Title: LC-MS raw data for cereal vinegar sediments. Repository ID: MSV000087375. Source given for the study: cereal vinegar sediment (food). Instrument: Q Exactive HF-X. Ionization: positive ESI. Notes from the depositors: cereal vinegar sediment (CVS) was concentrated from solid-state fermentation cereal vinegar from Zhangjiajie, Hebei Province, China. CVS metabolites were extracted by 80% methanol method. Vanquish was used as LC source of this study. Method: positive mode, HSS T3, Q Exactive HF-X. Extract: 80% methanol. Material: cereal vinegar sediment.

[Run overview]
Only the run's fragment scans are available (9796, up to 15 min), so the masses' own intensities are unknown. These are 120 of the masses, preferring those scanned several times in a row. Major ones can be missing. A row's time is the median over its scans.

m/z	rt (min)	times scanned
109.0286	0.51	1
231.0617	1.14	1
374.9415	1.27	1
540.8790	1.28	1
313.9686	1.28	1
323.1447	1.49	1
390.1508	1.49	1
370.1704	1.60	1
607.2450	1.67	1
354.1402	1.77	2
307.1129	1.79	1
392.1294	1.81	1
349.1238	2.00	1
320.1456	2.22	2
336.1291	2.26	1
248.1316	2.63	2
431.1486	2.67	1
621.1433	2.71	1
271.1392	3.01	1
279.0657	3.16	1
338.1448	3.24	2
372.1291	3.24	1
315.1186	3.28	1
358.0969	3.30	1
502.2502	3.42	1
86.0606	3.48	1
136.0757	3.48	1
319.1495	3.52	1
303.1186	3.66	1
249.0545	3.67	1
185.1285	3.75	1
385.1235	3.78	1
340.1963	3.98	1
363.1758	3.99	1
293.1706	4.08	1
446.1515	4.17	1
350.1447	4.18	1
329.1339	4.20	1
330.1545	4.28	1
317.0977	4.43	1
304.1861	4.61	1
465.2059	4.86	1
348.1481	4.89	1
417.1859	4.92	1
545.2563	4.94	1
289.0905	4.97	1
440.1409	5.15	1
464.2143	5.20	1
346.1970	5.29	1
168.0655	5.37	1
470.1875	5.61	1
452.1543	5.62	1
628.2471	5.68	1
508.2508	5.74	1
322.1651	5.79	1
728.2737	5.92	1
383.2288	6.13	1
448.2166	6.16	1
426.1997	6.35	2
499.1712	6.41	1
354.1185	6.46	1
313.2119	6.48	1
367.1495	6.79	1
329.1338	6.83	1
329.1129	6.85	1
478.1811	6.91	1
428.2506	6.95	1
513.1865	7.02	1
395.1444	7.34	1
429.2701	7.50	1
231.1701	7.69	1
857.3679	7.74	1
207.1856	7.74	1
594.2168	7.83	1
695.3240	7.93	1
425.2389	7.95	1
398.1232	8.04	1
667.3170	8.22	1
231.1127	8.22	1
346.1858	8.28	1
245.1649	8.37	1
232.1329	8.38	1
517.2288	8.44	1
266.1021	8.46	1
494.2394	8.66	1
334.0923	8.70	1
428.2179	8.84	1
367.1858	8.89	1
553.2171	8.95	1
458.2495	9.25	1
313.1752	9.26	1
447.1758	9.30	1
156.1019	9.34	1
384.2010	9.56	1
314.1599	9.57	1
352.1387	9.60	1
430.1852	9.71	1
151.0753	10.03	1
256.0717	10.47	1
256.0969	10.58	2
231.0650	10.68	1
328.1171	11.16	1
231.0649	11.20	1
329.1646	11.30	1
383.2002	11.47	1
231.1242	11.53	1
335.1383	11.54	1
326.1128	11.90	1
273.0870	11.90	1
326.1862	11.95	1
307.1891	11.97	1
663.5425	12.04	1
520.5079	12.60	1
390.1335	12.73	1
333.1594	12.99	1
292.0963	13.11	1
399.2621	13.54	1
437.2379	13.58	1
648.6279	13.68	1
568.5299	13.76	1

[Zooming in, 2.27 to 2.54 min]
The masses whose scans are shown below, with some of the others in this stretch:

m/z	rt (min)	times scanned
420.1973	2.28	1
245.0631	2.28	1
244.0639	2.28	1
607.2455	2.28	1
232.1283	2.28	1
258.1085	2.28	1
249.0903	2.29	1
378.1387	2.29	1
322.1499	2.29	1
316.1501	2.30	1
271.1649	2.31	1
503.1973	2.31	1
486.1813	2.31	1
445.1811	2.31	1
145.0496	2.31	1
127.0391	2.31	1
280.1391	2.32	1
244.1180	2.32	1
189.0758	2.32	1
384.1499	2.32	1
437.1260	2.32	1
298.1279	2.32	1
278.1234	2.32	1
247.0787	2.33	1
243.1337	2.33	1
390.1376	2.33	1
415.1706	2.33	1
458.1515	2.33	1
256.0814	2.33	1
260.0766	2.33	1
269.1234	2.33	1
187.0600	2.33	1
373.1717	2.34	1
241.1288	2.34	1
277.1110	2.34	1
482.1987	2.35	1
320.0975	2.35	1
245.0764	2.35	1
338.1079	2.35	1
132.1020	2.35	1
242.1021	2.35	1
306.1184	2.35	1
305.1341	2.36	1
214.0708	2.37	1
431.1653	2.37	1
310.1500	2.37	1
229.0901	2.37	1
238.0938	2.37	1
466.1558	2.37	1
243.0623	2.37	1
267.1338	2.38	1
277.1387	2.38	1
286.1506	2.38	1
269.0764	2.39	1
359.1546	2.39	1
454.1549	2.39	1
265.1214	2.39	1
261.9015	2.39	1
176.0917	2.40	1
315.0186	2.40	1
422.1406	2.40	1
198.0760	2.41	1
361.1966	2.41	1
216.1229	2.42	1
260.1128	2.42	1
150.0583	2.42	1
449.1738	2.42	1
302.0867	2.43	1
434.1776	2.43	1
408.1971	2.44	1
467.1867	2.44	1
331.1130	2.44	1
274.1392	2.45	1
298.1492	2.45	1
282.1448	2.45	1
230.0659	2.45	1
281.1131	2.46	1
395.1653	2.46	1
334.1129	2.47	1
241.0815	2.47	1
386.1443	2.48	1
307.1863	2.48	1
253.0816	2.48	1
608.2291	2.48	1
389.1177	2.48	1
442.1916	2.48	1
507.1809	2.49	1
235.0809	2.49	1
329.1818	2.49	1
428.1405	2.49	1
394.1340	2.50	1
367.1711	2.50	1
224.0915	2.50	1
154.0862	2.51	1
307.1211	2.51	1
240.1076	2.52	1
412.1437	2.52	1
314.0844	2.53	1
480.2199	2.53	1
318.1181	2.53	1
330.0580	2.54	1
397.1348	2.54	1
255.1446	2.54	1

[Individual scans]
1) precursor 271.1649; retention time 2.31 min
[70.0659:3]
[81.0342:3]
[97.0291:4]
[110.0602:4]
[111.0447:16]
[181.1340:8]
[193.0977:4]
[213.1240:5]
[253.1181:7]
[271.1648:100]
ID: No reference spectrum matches. Formula: undetermined. Fragments with one fitting formula: 111.0447 C6H7O2+, 97.0291 C5H5O2+, 81.0342 C5H5O+, 70.0659 C4H8N+.

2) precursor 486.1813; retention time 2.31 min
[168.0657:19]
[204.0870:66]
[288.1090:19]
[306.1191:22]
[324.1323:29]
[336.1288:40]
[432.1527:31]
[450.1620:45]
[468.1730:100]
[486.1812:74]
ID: Ion C18H32NO14+, likely [M+H]+ of C18H31NO14; structure open. Estimated probability 0.85.
Peak formulas, by exact mass: m/z 168.0657 C8H10NO3+; m/z 204.0870 C8H14NO5+; m/z 288.1090 C12H18NO7+ (loss of C6H14O7); m/z 306.1191 C12H20NO8+ (loss of C6H12O6); m/z 432.1527 C18H26NO11+ (loss of 3 H2O); m/z 450.1620 C18H28NO12+ (loss of 2 H2O); m/z 468.1730 C18H30NO13+ (loss of H2O); m/z 486.1812 precursor

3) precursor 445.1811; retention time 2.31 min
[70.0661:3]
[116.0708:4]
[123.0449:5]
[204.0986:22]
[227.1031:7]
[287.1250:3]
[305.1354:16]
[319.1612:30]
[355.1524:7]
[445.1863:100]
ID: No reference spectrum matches. Formula: undetermined. Fragments with one fitting formula: 123.0449 C7H7O2+, 116.0708 C5H10NO2+, 70.0661 C4H8N+.

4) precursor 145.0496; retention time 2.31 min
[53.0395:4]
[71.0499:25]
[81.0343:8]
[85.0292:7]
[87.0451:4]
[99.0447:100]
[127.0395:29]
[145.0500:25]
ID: The ion is C6H9O4+. Estimated probability 1.00.
Peak formulas, by exact mass: m/z 53.0395 C4H5+ (loss of C2H4O4); m/z 71.0499 C4H7O+ (loss of C2H2O3); m/z 81.0343 C5H5O+ (loss of CH2O2 + H2O); m/z 85.0292 C4H5O2+ (loss of C2H4O2); m/z 99.0447 C5H7O2+ (loss of CH2O2); m/z 127.0395 C6H7O3+ (loss of H2O); m/z 145.0500 precursor

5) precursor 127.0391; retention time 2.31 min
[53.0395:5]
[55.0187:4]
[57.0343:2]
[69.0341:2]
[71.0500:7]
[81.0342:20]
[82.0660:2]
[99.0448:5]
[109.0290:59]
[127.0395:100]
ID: The ion is C6H7O3+. May be an in-source fragment. Estimated probability 1.00.
Peak formulas, by exact mass: m/z 53.0395 C4H5+ (loss of C2H2O3); m/z 55.0187 C3H3O+ (loss of C3H4O2); m/z 71.0500 C4H7O+ (loss of C2O2); m/z 81.0342 C5H5O+ (loss of CH2O2); m/z 99.0448 C5H7O2+ (loss of CO); m/z 109.0290 C6H5O2+ (loss of H2O); m/z 127.0395 precursor

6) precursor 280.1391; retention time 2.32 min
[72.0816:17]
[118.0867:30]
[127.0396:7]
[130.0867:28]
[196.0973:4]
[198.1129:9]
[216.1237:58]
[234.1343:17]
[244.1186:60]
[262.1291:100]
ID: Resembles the [M+H]+ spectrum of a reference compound (CC(C)CC(NC(C=O)C(O)C(O)C(O)CO)C(=O)O, m/z 294.1547); the precursor differs by -CH2. Ion C11H22NO7+, neutral C11H21NO7. The link is tentative.
Peak formulas, by exact mass: m/z 72.0816 C4H10N+; m/z 118.0867 C5H12NO2+ (loss of C6H10O5); m/z 127.0396 C6H7O3+; m/z 196.0973 C10H14NO3+; m/z 198.1129 C10H16NO3+; m/z 216.1237 C10H18NO4+ (loss of CH2O2 + H2O); m/z 234.1343 C10H20NO5+ (loss of CH2O2); m/z 244.1186 C11H18NO5+ (loss of 2 H2O); m/z 262.1291 C11H20NO6+ (loss of H2O)

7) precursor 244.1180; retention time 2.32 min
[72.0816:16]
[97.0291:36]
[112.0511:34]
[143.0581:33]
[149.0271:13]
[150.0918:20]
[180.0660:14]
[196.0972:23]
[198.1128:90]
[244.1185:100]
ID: The ion is C11H18NO5+. Estimated probability 0.98. Class: Carboxylic acids and derivatives.
Peak formulas, by exact mass: m/z 72.0816 C4H10N+ (loss of C7H8O5); m/z 97.0291 C5H5O2+ (loss of C6H13NO3); m/z 150.0918 C9H12NO+ (loss of C2H6O4); m/z 180.0660 C9H10NO3+; m/z 196.0972 C10H14NO3+ (loss of CH4O2); m/z 198.1128 C10H16NO3+ (loss of CH2O2); m/z 244.1185 precursor

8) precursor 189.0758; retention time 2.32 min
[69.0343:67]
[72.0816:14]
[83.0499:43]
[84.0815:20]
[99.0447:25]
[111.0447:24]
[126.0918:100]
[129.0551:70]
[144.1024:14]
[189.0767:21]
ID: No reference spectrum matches. Formula: undetermined. Mass differences fit C2H4O2 to 129.0551. Fragments with one fitting formula: 129.0551 C6H9O3+, 126.0918 C7H12NO+, 111.0447 C6H7O2+, 99.0447 C5H7O2+, 84.0815 C5H10N+, 83.0499 C5H7O+, 69.0343 C4H5O+.

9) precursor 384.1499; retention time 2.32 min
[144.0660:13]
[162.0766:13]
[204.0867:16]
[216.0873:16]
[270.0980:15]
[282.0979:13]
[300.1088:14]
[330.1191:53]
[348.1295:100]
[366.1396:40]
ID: Ion C14H26NO11+, likely [M+H]+ of C14H25NO11; structure open. Estimated probability 0.98.
Peak formulas, by exact mass: m/z 144.0660 C6H10NO3+; m/z 162.0766 C6H12NO4+; m/z 204.0867 C8H14NO5+ (loss of C6H12O6); m/z 216.0873 C9H14NO5+ (loss of C5H12O6); m/z 270.0980 C12H16NO6+; m/z 282.0979 C13H16NO6+; m/z 300.1088 C13H18NO7+; m/z 330.1191 C14H20NO8+ (loss of 3 H2O); m/z 348.1295 C14H22NO9+ (loss of 2 H2O)

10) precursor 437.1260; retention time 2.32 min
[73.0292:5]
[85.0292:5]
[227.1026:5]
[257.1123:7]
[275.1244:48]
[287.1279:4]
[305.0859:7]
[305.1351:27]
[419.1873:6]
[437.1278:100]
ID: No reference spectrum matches. Formula: undetermined. Mass differences fit C5H8O4 to 305.0859. Fragments with one fitting formula: 85.0292 C4H5O2+, 73.0292 C3H5O2+.

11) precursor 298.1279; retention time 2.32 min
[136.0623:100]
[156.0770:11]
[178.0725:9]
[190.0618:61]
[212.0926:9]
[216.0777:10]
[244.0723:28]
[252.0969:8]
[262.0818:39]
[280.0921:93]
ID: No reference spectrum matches. Formula: undetermined. Fragments with one fitting formula: 156.0770 C6H10N3O2+, 136.0623 C5H6N5+.

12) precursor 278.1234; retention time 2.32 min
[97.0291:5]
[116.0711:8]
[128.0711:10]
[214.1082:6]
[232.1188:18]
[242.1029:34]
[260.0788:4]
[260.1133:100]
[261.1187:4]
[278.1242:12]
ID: Ion C11H20NO7+, likely [M+H]+ of C11H19NO7; structure open. Estimated probability 0.96. Class: Carboxylic acids and derivatives.
Peak formulas, by exact mass: m/z 97.0291 C5H5O2+ (loss of C6H15NO5); m/z 116.0711 C5H10NO2+ (loss of C6H10O5); m/z 128.0711 C6H10NO2+ (loss of C5H10O5); m/z 214.1082 C10H16NO4+ (loss of CH2O2 + H2O); m/z 232.1188 C10H18NO5+ (loss of CH2O2); m/z 242.1029 C11H16NO5+ (loss of 2 H2O); m/z 260.1133 C11H18NO6+ (loss of H2O); m/z 278.1242 precursor
Candidates for C11H19NO7 [M+H]+, with the chance of each: N-(1-Deoxy-1-fructosyl)proline, O=C(O)C1CCCN1CC1(O)OC(CO)C(O)C1O: 0.27; O=C(O)C1CCCN1CC1(O)OCC(O)C(O)C1O: 0.16; O=C(OCC1OC(O)C(O)C(O)C1O)C1CCCN1: 0.04; O=CC(O)C(O)C(O)C(O)CN1CCCC1C(=O)O (in silico): 0.04; none of these: 0.49

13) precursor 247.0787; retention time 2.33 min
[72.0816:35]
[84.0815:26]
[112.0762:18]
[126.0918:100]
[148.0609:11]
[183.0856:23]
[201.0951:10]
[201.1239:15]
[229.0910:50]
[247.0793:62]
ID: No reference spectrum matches. Formula: undetermined. Fragments with one fitting formula: 126.0918 C7H12NO+, 112.0762 C6H10NO+.

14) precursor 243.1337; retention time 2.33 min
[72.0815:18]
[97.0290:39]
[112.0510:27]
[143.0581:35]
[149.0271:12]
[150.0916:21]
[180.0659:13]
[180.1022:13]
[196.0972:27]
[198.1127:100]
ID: The ion is C11H19N2O4+. Estimated probability 0.96.
Peak formulas, by exact mass: m/z 72.0815 C4H10N+ (loss of C7H9NO4); m/z 97.0290 C5H5O2+ (loss of C6H14N2O2); m/z 150.0916 C9H12NO+ (loss of C2H7NO3); m/z 180.0659 C9H10NO3+; m/z 180.1022 C10H14NO2+ (loss of CH5NO2); m/z 196.0972 C10H14NO3+ (loss of CH5NO); m/z 198.1127 C10H16NO3+ (loss of CH3NO)

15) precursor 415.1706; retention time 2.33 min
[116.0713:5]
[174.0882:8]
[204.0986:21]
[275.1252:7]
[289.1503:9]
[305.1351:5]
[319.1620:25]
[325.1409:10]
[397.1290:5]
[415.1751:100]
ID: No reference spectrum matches. Formula: undetermined. Fragments with one fitting formula: 174.0882 C6H12N3O3+, 116.0713 C5H10NO2+.

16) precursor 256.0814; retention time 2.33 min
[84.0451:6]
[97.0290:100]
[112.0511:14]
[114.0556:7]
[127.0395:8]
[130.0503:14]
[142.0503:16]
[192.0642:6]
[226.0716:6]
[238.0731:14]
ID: The ion is C11H14NO6+. Estimated probability 0.99. Class: Carboxylic acids and derivatives.
Peak formulas, by exact mass: m/z 84.0451 C4H6NO+ (loss of C7H8O5); m/z 97.0290 C5H5O2+ (loss of C6H9NO4); m/z 114.0556 C5H8NO2+ (loss of C6H6O4); m/z 127.0395 C6H7O3+ (loss of C5H7NO3); m/z 130.0503 C5H8NO3+ (loss of C6H6O3); m/z 142.0503 C6H8NO3+ (loss of C5H6O3); m/z 226.0716 C10H12NO5+ (loss of CH2O); m/z 238.0731 C11H12NO5+ (loss of H2O)

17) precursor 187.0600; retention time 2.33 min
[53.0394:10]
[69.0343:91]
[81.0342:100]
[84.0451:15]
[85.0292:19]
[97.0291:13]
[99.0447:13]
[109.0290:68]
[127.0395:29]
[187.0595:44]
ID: The ion is C8H11O5+. Estimated probability 1.00.
Peak formulas, by exact mass: m/z 53.0394 C4H5+ (loss of C4H6O5); m/z 69.0343 C4H5O+ (loss of C4H6O4); m/z 81.0342 C5H5O+ (loss of C3H6O4); m/z 85.0292 C4H5O2+ (loss of C4H6O3); m/z 97.0291 C5H5O2+ (loss of C3H6O3); m/z 99.0447 C5H7O2+ (loss of C3H4O3); m/z 109.0290 C6H5O2+ (loss of C2H6O3); m/z 127.0395 C6H7O3+ (loss of C2H4O2); m/z 187.0595 precursor

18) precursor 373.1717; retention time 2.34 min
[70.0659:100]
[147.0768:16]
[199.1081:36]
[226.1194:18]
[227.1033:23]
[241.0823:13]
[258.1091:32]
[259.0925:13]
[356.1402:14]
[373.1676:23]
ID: Ion C15H25N4O7+, likely [M+H]+ of C15H24N4O7; structure open. Estimated probability 1.00.
Peak formulas, by exact mass: m/z 70.0659 C4H8N+; m/z 147.0768 C5H11N2O3+; m/z 199.1081 C9H15N2O3+ (loss of C6H10N2O4); m/z 226.1194 C10H16N3O3+ (loss of C5H9NO4); m/z 227.1033 C10H15N2O4+ (loss of C5H10N2O3); m/z 241.0823 C10H13N2O5+ (loss of C5H12N2O2); m/z 258.1091 C10H16N3O5+ (loss of C5H9NO2)

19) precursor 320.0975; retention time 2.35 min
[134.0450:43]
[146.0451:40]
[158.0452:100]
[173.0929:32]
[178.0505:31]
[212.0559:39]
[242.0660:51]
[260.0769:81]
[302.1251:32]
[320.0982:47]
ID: The ion is C12H18NO9+. Estimated probability 0.98.
Peak formulas, by exact mass: m/z 134.0450 C4H8NO4+ (loss of C8H10O5); m/z 146.0451 C5H8NO4+ (loss of C7H10O5); m/z 158.0452 C6H8NO4+ (loss of C6H10O5); m/z 178.0505 C9H8NO3+; m/z 212.0559 C9H10NO5+ (loss of C3H8O4); m/z 260.0769 C10H14NO7+ (loss of C2H4O2); m/z 320.0982 precursor

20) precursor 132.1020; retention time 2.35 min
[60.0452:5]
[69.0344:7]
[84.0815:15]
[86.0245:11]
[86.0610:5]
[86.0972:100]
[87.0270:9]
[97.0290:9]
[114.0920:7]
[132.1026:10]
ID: Ion C6H14NO2+, likely [M+H]+ of C6H13NO2; structure open. Estimated probability 1.00. Class: Carboxylic acids and derivatives.
Peak formulas, by exact mass: m/z 60.0452 C2H6NO+ (loss of C4H8O); m/z 69.0344 C4H5O+; m/z 84.0815 C5H10N+ (loss of CH4O2); m/z 86.0610 C4H8NO+ (loss of C2H6O); m/z 86.0972 C5H12N+ (loss of CH2O2); m/z 114.0920 C6H12NO+ (loss of H2O); m/z 132.1026 precursor
Candidates for C6H13NO2 [M+H]+, with the chance of each: Leucine, CC(C)CC(N)C(=O)O: 0.29; Isoleucine, CCC(C)C(N)C(=O)O: 0.10; Norleucine, CCCCC(N)C(=O)O: 0.04; none of these: 0.57

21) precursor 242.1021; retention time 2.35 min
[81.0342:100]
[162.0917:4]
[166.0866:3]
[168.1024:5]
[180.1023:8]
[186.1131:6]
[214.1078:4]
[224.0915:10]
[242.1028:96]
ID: The ion is C11H16NO5+. Estimated probability 1.00.
Peak formulas, by exact mass: m/z 81.0342 C5H5O+ (loss of C6H11NO4); m/z 162.0917 C10H12NO+ (loss of CH4O4); m/z 168.1024 C9H14NO2+ (loss of C2H2O3); m/z 180.1023 C10H14NO2+ (loss of CH2O3); m/z 186.1131 C9H16NO3+ (loss of C2O2); m/z 242.1028 precursor

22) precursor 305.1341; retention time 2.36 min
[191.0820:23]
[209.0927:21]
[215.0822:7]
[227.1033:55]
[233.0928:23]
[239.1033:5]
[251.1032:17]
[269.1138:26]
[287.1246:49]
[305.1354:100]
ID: The ion is C12H21N2O7+. Estimated probability 0.98.
Peak formulas, by exact mass: m/z 191.0820 C10H11N2O2+; m/z 209.0927 C10H13N2O3+; m/z 215.0822 C12H11N2O2+; m/z 227.1033 C10H15N2O4+ (loss of C2H6O3); m/z 233.0928 C12H13N2O3+; m/z 239.1033 C11H15N2O4+; m/z 251.1032 C12H15N2O4+ (loss of 3 H2O); m/z 269.1138 C12H17N2O5+ (loss of 2 H2O); m/z 287.1246 C12H19N2O6+ (loss of H2O); m/z 305.1354 precursor

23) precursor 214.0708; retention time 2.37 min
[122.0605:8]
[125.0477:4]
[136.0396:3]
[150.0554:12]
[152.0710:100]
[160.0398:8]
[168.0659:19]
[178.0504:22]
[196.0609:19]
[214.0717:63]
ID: The ion is C9H12NO5+. Estimated probability 1.00.
Peak formulas, by exact mass: m/z 122.0605 C7H8NO+ (loss of C2H4O4); m/z 150.0554 C8H8NO2+ (loss of CH2O2 + H2O); m/z 152.0710 C8H10NO2+ (loss of CH2O3); m/z 160.0398 C9H6NO2+ (loss of 3 H2O); m/z 168.0659 C8H10NO3+ (loss of CH2O2); m/z 178.0504 C9H8NO3+ (loss of 2 H2O); m/z 196.0609 C9H10NO4+ (loss of H2O); m/z 214.0717 precursor

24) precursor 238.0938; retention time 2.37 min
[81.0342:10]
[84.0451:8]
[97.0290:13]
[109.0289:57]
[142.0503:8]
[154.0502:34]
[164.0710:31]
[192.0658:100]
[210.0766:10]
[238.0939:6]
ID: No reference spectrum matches. Formula: undetermined. Fragments with one fitting formula: 84.0451 C4H6NO+, 81.0342 C5H5O+.

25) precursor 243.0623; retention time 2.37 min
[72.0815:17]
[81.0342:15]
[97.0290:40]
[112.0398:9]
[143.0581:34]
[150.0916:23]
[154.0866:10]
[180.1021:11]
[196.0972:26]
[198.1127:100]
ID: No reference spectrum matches. Formula: undetermined. Fragments with one fitting formula: 112.0398 C5H6NO2+, 97.0290 C5H5O2+, 81.0342 C5H5O+.

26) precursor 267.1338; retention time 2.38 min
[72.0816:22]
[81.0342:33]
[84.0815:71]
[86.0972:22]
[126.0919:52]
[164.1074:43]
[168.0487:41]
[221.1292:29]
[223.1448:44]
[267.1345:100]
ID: Tentative composition C13H19N2O4+. Estimated probability 0.57.
Peak formulas, by exact mass: m/z 72.0816 C4H10N+ (loss of C9H9NO4); m/z 81.0342 C5H5O+ (loss of C8H14N2O3); m/z 84.0815 C5H10N+ (loss of C8H9NO4); m/z 86.0972 C5H12N+ (loss of C8H7NO4); m/z 126.0919 C7H12NO+ (loss of C6H7NO3); m/z 164.1074 C10H14NO+ (loss of C3H5NO3); m/z 221.1292 C12H17N2O2+ (loss of CH2O2); m/z 223.1448 C12H19N2O2+ (loss of CO2); m/z 267.1345 precursor

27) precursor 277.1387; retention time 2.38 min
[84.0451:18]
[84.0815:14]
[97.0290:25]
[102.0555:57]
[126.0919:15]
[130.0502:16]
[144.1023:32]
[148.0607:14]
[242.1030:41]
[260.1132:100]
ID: Tentative composition C11H21N2O6+. Estimated probability 0.89.
Peak formulas, by exact mass: m/z 84.0451 C4H6NO+ (loss of C7H15NO5); m/z 84.0815 C5H10N+ (loss of C6H11NO6); m/z 97.0290 C5H5O2+ (loss of C6H16N2O4); m/z 102.0555 C4H8NO2+ (loss of C7H13NO4); m/z 126.0919 C7H12NO+ (loss of C4H9NO5); m/z 130.0502 C5H8NO3+ (loss of C6H13NO3); m/z 144.1023 C7H14NO2+ (loss of C4H7NO4); m/z 148.0607 C5H10NO4+ (loss of C6H11NO2); m/z 242.1030 C11H16NO5+ (loss of H2O + NH3); m/z 260.1132 C11H18NO6+ (loss of NH3)

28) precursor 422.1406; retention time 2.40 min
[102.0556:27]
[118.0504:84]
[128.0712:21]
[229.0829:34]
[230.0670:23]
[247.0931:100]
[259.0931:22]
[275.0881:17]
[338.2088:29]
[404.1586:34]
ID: Ion C15H24N3O11+, likely [M+H]+ of C15H23N3O11; structure open. Estimated probability 0.91.
Peak formulas, by exact mass: m/z 102.0556 C4H8NO2+; m/z 118.0504 C4H8NO3+; m/z 128.0712 C6H10NO2+; m/z 229.0829 C9H13N2O5+ (loss of C6H11NO6); m/z 230.0670 C9H12NO6+ (loss of C6H12N2O5); m/z 247.0931 C9H15N2O6+ (loss of C6H9NO5); m/z 259.0931 C10H15N2O6+ (loss of C5H9NO5); m/z 275.0881 C10H15N2O7+ (loss of C5H9NO4)

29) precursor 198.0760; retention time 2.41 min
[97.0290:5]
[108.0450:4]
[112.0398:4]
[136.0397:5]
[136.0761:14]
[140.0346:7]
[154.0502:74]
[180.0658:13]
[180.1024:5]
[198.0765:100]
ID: The ion is C9H12NO4+. Estimated probability 1.00.
Peak formulas, by exact mass: m/z 97.0290 C5H5O2+ (loss of C4H7NO2); m/z 108.0450 C6H6NO+ (loss of C3H6O3); m/z 112.0398 C5H6NO2+ (loss of C4H6O2); m/z 136.0397 C7H6NO2+ (loss of C2H6O2); m/z 136.0761 C8H10NO+ (loss of CH2O3); m/z 140.0346 C6H6NO3+ (loss of C3H6O); m/z 154.0502 C7H8NO3+ (loss of C2H4O); m/z 180.0658 C9H10NO3+ (loss of H2O); m/z 198.0765 precursor

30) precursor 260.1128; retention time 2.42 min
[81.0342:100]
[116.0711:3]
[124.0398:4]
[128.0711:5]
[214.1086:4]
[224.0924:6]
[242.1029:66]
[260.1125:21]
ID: The ion is C11H18NO6+. Estimated probability 1.00. Class: Organooxygen compounds.
Peak formulas, by exact mass: m/z 81.0342 C5H5O+ (loss of C6H13NO5); m/z 124.0398 C6H6NO2+ (loss of C5H12O4); m/z 128.0711 C6H10NO2+ (loss of C5H8O4); m/z 214.1086 C10H16NO4+ (loss of CH2O2); m/z 224.0924 C11H14NO4+ (loss of 2 H2O); m/z 242.1029 C11H16NO5+ (loss of H2O); m/z 260.1125 precursor

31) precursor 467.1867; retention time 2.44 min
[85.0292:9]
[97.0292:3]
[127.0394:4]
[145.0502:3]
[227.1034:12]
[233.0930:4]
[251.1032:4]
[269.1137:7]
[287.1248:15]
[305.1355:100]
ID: The ion is C18H31N2O12+. Estimated probability 1.00.
Peak formulas, by exact mass: m/z 85.0292 C4H5O2+; m/z 227.1034 C10H15N2O4+; m/z 251.1032 C12H15N2O4+; m/z 269.1137 C12H17N2O5+ (loss of C6H14O7); m/z 287.1248 C12H19N2O6+ (loss of C6H12O6); m/z 305.1355 C12H21N2O7+ (loss of C6H10O5)

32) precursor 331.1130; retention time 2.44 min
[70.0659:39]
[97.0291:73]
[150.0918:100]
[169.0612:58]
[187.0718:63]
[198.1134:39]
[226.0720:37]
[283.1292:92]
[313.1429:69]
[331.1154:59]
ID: C13H19N2O8+ fits the precursor's mass; [M+H]+ of C13H18N2O8. Structure not assigned.
Peak formulas, by exact mass: m/z 70.0659 C4H8N+; m/z 97.0291 C5H5O2+; m/z 150.0918 C9H12NO+ (loss of C4H7NO7); m/z 169.0612 C7H9N2O3+ (loss of C6H10O5); m/z 187.0718 C7H11N2O4+ (loss of C6H8O4); m/z 198.1134 C10H16NO3+ (loss of C3H3NO5); m/z 226.0720 C10H12NO5+ (loss of C3H7NO3); m/z 331.1154 precursor

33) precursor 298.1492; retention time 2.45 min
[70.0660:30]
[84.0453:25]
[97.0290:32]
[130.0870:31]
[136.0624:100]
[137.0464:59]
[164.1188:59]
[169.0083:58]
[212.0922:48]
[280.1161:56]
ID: Tentative composition C11H24NO8+. Another ion of the same compound would help confirm this. Estimated probability 0.54.
Peak formulas, by exact mass: m/z 70.0660 C4H8N+; m/z 84.0453 C4H6NO+; m/z 97.0290 C5H5O2+; m/z 130.0870 C6H12NO2+ (loss of C5H12O6); m/z 212.0922 C10H14NO4+

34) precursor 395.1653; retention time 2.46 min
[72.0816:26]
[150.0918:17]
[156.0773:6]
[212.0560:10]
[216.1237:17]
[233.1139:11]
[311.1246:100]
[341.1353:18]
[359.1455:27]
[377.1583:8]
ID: Ion C15H27N2O10+, likely [M+H]+ of C15H26N2O10; structure open. Estimated probability 0.90.
Peak formulas, by exact mass: m/z 72.0816 C4H10N+; m/z 150.0918 C9H12NO+; m/z 212.0560 C9H10NO5+; m/z 216.1237 C10H18NO4+ (loss of C5H9NO6); m/z 233.1139 C9H17N2O5+ (loss of C6H10O5); m/z 311.1246 C14H19N2O6+; m/z 341.1353 C15H21N2O7+ (loss of 3 H2O); m/z 359.1455 C15H23N2O8+ (loss of 2 H2O); m/z 377.1583 C15H25N2O9+ (loss of H2O)
Candidates for C15H26N2O10 [M+H]+, with the chance of each: CC(C)C(NCC1(O)OCC(O)C(O)C1O)C(=O)NC(CC(=O)O)C(=O)O: 0.15; none of these: 0.85

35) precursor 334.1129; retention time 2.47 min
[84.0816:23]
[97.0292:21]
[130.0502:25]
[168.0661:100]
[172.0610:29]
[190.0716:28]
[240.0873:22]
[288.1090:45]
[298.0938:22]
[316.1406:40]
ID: The ion is C13H20NO9+. Estimated probability 0.97.
Peak formulas, by exact mass: m/z 84.0816 C5H10N+; m/z 97.0292 C5H5O2+; m/z 130.0502 C5H8NO3+; m/z 168.0661 C8H10NO3+ (loss of C5H10O6); m/z 172.0610 C7H10NO4+ (loss of C6H10O5); m/z 190.0716 C7H12NO5+ (loss of C6H8O4); m/z 240.0873 C11H14NO5+ (loss of C2H6O4); m/z 288.1090 C12H18NO7+ (loss of CH2O2); m/z 298.0938 C13H16NO7+ (loss of 2 H2O)

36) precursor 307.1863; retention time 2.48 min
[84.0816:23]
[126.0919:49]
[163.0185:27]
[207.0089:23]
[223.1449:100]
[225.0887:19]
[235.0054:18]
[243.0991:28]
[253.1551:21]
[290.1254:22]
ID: Ion C13H27N2O6+, likely [M+H]+ of C13H26N2O6; structure open. Estimated probability 0.97.
Peak formulas, by exact mass: m/z 84.0816 C5H10N+; m/z 126.0919 C7H12NO+ (loss of C6H15NO5); m/z 223.1449 C12H19N2O2+; m/z 253.1551 C13H21N2O3+ (loss of 3 H2O)

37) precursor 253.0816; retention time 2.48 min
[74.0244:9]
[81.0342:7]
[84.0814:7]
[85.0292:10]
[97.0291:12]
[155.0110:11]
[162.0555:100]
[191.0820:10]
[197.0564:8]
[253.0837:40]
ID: The ion is C11H13N2O5+. Estimated probability 1.00.
Peak formulas, by exact mass: m/z 74.0244 C2H4NO2+ (loss of C9H9NO3); m/z 81.0342 C5H5O+ (loss of C6H8N2O4); m/z 84.0814 C5H10N+ (loss of C6H3NO5); m/z 85.0292 C4H5O2+ (loss of C7H8N2O3); m/z 97.0291 C5H5O2+ (loss of C6H8N2O3); m/z 162.0555 C9H8NO2+ (loss of C2H5NO3); m/z 191.0820 C10H11N2O2+ (loss of CH2O3); m/z 197.0564 C8H9N2O4+ (loss of C3H4O); m/z 253.0837 precursor

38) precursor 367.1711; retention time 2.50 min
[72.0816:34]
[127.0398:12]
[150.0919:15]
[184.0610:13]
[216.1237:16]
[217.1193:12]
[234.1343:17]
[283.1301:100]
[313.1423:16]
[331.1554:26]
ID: Ion C14H27N2O9+, likely [M+H]+ of C14H26N2O9; structure open. Estimated probability 0.91. Class: Carboxylic acids and derivatives.
Peak formulas, by exact mass: m/z 72.0816 C4H10N+; m/z 127.0398 C6H7O3+; m/z 150.0919 C9H12NO+; m/z 184.0610 C8H10NO4+; m/z 216.1237 C10H18NO4+ (loss of C4H9NO5); m/z 217.1193 C9H17N2O4+ (loss of C5H10O5); m/z 234.1343 C10H20NO5+ (loss of C4H7NO4); m/z 283.1301 C13H19N2O5+

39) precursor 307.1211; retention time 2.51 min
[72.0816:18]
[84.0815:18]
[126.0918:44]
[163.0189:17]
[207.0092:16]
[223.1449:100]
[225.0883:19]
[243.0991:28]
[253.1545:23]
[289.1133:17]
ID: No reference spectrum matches. Tentative formulas, best first: C16H20ClN2O2+, score 0.29. Fragments with one fitting formula: 126.0918 C7H12NO+, 84.0815 C5H10N+, 72.0816 C4H10N+.

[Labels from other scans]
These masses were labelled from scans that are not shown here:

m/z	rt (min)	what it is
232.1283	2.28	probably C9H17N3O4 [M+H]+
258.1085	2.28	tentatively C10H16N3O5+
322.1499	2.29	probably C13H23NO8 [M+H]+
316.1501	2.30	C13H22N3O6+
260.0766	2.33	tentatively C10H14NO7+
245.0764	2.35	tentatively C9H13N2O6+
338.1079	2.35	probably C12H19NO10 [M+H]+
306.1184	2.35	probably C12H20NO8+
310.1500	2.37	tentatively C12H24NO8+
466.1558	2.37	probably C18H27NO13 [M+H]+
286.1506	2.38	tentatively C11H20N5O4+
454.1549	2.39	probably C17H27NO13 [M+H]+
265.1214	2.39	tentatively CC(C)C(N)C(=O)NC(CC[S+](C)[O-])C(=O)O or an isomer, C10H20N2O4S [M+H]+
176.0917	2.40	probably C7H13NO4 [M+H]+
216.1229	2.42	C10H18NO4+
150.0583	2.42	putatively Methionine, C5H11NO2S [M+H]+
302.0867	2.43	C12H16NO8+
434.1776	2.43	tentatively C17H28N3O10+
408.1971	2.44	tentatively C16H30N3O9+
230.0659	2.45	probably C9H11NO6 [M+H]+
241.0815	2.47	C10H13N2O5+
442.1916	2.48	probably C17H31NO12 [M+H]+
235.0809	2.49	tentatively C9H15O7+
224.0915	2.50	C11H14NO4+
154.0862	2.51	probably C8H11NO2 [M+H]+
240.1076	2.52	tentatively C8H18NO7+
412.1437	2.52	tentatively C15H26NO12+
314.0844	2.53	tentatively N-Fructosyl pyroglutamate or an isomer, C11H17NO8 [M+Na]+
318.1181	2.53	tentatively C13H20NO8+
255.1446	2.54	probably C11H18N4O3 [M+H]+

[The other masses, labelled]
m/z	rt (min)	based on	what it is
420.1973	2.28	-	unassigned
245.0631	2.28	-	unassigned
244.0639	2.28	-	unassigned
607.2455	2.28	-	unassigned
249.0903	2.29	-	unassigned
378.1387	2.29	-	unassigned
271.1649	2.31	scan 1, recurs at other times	unassigned (perhaps background, or a peak's tail)
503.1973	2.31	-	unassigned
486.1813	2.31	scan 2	probably C18H31NO14 [M+H]+
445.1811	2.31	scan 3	unassigned
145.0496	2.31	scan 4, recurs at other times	C6H9O4+ (perhaps background, or a peak's tail)
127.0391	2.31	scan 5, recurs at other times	C6H7O3+ (perhaps background, or a peak's tail)
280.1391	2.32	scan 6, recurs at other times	probably C11H21NO7 [M+H]+ (perhaps background, or a peak's tail)
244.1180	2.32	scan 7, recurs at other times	C11H18NO5+ (perhaps background, or a peak's tail)
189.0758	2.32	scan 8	unassigned
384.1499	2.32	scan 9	probably C14H25NO11 [M+H]+
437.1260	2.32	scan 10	unassigned
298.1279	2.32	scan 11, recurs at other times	unassigned (perhaps background, or a peak's tail)
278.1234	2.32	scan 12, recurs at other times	probably C11H19NO7 [M+H]+ (perhaps background, or a peak's tail)
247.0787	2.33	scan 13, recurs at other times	unassigned (perhaps background, or a peak's tail)
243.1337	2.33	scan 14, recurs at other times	C11H19N2O4+ (perhaps background, or a peak's tail)
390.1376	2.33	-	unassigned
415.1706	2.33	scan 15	unassigned
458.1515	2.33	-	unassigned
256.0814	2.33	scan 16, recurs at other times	C11H14NO6+ (perhaps background, or a peak's tail)
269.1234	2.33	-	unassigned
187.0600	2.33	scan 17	C8H11O5+
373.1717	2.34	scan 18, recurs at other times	probably C15H24N4O7 [M+H]+ (perhaps background, or a peak's tail)
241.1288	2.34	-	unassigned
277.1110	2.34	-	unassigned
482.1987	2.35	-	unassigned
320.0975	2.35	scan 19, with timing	probably [M+H-H2O]+ of the molecule that gives 338.1079 (C12H19NO10)
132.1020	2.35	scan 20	probably C6H13NO2 [M+H]+
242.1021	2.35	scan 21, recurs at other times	C11H16NO5+ (perhaps background, or a peak's tail)
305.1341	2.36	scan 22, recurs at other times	C12H21N2O7+ (perhaps background, or a peak's tail)
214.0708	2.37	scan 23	C9H12NO5+
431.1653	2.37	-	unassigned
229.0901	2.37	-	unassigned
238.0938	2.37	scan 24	unassigned
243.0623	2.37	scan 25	unassigned
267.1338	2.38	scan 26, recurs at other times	tentatively C13H19N2O4+ (perhaps background, or a peak's tail)
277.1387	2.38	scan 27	tentatively C11H21N2O6+
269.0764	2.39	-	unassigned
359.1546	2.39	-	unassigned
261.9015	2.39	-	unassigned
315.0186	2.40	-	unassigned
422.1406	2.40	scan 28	probably C15H23N3O11 [M+H]+
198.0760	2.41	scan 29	C9H12NO4+
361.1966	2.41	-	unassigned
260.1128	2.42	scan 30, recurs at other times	C11H18NO6+ (perhaps background, or a peak's tail)
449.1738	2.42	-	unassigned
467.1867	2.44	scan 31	C18H31N2O12+
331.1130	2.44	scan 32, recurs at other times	probably C13H18N2O8 [M+H]+ (perhaps background, or a peak's tail)
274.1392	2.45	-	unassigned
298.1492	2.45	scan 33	tentatively C11H24NO8+
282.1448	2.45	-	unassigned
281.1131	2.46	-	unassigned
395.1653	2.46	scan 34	probably C15H26N2O10 [M+H]+
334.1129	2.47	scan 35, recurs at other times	C13H20NO9+ (perhaps background, or a peak's tail)
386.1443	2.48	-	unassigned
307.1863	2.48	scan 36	probably C13H26N2O6 [M+H]+
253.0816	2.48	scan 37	C11H13N2O5+
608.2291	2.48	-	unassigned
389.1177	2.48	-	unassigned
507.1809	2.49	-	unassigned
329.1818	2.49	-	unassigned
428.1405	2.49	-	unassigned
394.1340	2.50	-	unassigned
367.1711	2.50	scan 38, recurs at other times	probably C14H26N2O9 [M+H]+ (perhaps background, or a peak's tail)
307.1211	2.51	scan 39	unassigned
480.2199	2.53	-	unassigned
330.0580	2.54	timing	probably [M+K]+ of the molecule that gives 314.0844 (tentatively N-Fructosyl pyroglutamate or an isomer)
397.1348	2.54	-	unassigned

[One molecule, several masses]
- At 2.35 min, 2 masses probably come from one molecule, C12H19NO10: 338.1079 [M+H]+ and 320.0975 [M+H-H2O]+.
- At 2.53 min, 2 masses probably come from one molecule, tentatively N-Fructosyl pyroglutamate or an isomer (C11H17NO8): 314.0844 [M+Na]+ and 330.0580 [M+K]+.